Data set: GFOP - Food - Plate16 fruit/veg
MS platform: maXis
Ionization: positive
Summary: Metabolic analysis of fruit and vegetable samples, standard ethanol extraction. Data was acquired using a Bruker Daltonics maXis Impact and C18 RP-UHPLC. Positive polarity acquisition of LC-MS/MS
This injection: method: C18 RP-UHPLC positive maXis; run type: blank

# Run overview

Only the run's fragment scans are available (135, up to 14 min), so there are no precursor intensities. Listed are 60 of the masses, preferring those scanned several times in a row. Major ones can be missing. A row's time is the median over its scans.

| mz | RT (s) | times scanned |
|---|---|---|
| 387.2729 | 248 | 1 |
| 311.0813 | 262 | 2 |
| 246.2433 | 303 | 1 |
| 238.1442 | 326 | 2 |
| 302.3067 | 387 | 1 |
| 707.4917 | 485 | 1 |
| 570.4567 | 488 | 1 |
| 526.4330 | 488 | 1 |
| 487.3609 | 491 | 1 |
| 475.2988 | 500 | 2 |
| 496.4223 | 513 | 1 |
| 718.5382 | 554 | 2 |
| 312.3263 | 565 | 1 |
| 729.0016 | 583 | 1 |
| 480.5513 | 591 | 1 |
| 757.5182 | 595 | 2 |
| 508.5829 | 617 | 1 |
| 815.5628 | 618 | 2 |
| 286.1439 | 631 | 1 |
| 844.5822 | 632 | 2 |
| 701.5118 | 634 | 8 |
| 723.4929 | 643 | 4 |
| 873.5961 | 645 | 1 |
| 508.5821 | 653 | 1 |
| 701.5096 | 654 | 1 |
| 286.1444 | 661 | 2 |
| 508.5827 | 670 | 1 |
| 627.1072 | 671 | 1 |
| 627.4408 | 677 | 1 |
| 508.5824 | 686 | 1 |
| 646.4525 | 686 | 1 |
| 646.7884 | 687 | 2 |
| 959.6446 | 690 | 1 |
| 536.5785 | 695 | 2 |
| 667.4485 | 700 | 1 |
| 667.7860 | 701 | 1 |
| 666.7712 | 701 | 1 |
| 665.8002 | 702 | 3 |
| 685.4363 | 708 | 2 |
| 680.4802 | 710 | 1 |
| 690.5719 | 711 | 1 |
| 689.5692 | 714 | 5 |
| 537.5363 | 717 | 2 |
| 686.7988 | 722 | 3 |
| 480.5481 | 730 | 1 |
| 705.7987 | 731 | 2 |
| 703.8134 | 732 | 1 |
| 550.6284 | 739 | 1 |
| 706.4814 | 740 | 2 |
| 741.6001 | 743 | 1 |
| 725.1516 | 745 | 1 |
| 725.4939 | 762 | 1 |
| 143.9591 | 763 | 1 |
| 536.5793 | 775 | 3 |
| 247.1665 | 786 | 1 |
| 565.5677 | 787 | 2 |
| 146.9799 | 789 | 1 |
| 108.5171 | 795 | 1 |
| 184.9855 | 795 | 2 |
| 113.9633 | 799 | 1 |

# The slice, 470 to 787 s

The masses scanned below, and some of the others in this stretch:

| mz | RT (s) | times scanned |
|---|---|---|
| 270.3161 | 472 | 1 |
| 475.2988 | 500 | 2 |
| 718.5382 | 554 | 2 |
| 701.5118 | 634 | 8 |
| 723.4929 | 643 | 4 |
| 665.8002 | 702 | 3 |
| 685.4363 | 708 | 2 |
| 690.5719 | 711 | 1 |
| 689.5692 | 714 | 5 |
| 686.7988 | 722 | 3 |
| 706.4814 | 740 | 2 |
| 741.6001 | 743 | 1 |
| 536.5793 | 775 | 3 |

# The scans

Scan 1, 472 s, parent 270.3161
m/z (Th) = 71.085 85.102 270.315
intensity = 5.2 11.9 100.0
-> Composition C18H40N+; not identified further.

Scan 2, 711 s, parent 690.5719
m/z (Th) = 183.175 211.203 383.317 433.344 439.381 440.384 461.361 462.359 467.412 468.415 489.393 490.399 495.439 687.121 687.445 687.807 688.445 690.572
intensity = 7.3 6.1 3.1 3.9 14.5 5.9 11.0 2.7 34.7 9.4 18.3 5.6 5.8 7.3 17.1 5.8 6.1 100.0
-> Ion formula probably C41H78NaO6+.

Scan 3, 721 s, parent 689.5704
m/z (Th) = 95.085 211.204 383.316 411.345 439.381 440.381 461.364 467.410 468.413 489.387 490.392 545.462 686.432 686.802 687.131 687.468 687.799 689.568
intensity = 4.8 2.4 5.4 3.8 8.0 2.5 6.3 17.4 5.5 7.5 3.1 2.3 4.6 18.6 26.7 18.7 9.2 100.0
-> Ion formula probably C41H78NaO6+.

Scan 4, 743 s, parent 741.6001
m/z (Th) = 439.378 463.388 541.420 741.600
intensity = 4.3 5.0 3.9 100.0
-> Ion formula probably C45H82NaO6+. Class: Glycerolipids.
Fragment ions:
- m/z 741.600 precursor
- m/z 541.420 C33H58NaO4+

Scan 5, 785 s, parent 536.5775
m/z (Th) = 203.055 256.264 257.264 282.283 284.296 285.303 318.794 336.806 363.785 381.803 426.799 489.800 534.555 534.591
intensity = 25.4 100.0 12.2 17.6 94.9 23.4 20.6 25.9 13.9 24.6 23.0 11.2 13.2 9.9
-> Candidate ion formulas, none certain: C36H74NO+, score 0.36.

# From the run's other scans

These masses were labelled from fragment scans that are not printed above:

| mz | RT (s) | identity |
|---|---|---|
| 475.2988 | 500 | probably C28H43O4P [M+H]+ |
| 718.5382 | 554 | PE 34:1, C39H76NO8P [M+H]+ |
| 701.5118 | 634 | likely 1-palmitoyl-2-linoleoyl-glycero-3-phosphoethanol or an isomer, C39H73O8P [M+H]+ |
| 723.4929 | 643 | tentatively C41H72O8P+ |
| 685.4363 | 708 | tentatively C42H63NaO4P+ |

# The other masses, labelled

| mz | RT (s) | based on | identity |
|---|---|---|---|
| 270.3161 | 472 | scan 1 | probably C18H40N+ |
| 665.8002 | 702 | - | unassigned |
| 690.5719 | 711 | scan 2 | perhaps an isotope peak of C41H78NaO6+ |
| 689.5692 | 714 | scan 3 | tentatively C41H78NaO6+ |
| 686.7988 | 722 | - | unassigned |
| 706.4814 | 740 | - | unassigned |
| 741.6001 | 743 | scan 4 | tentatively C45H82NaO6+ |
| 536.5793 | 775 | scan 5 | unassigned |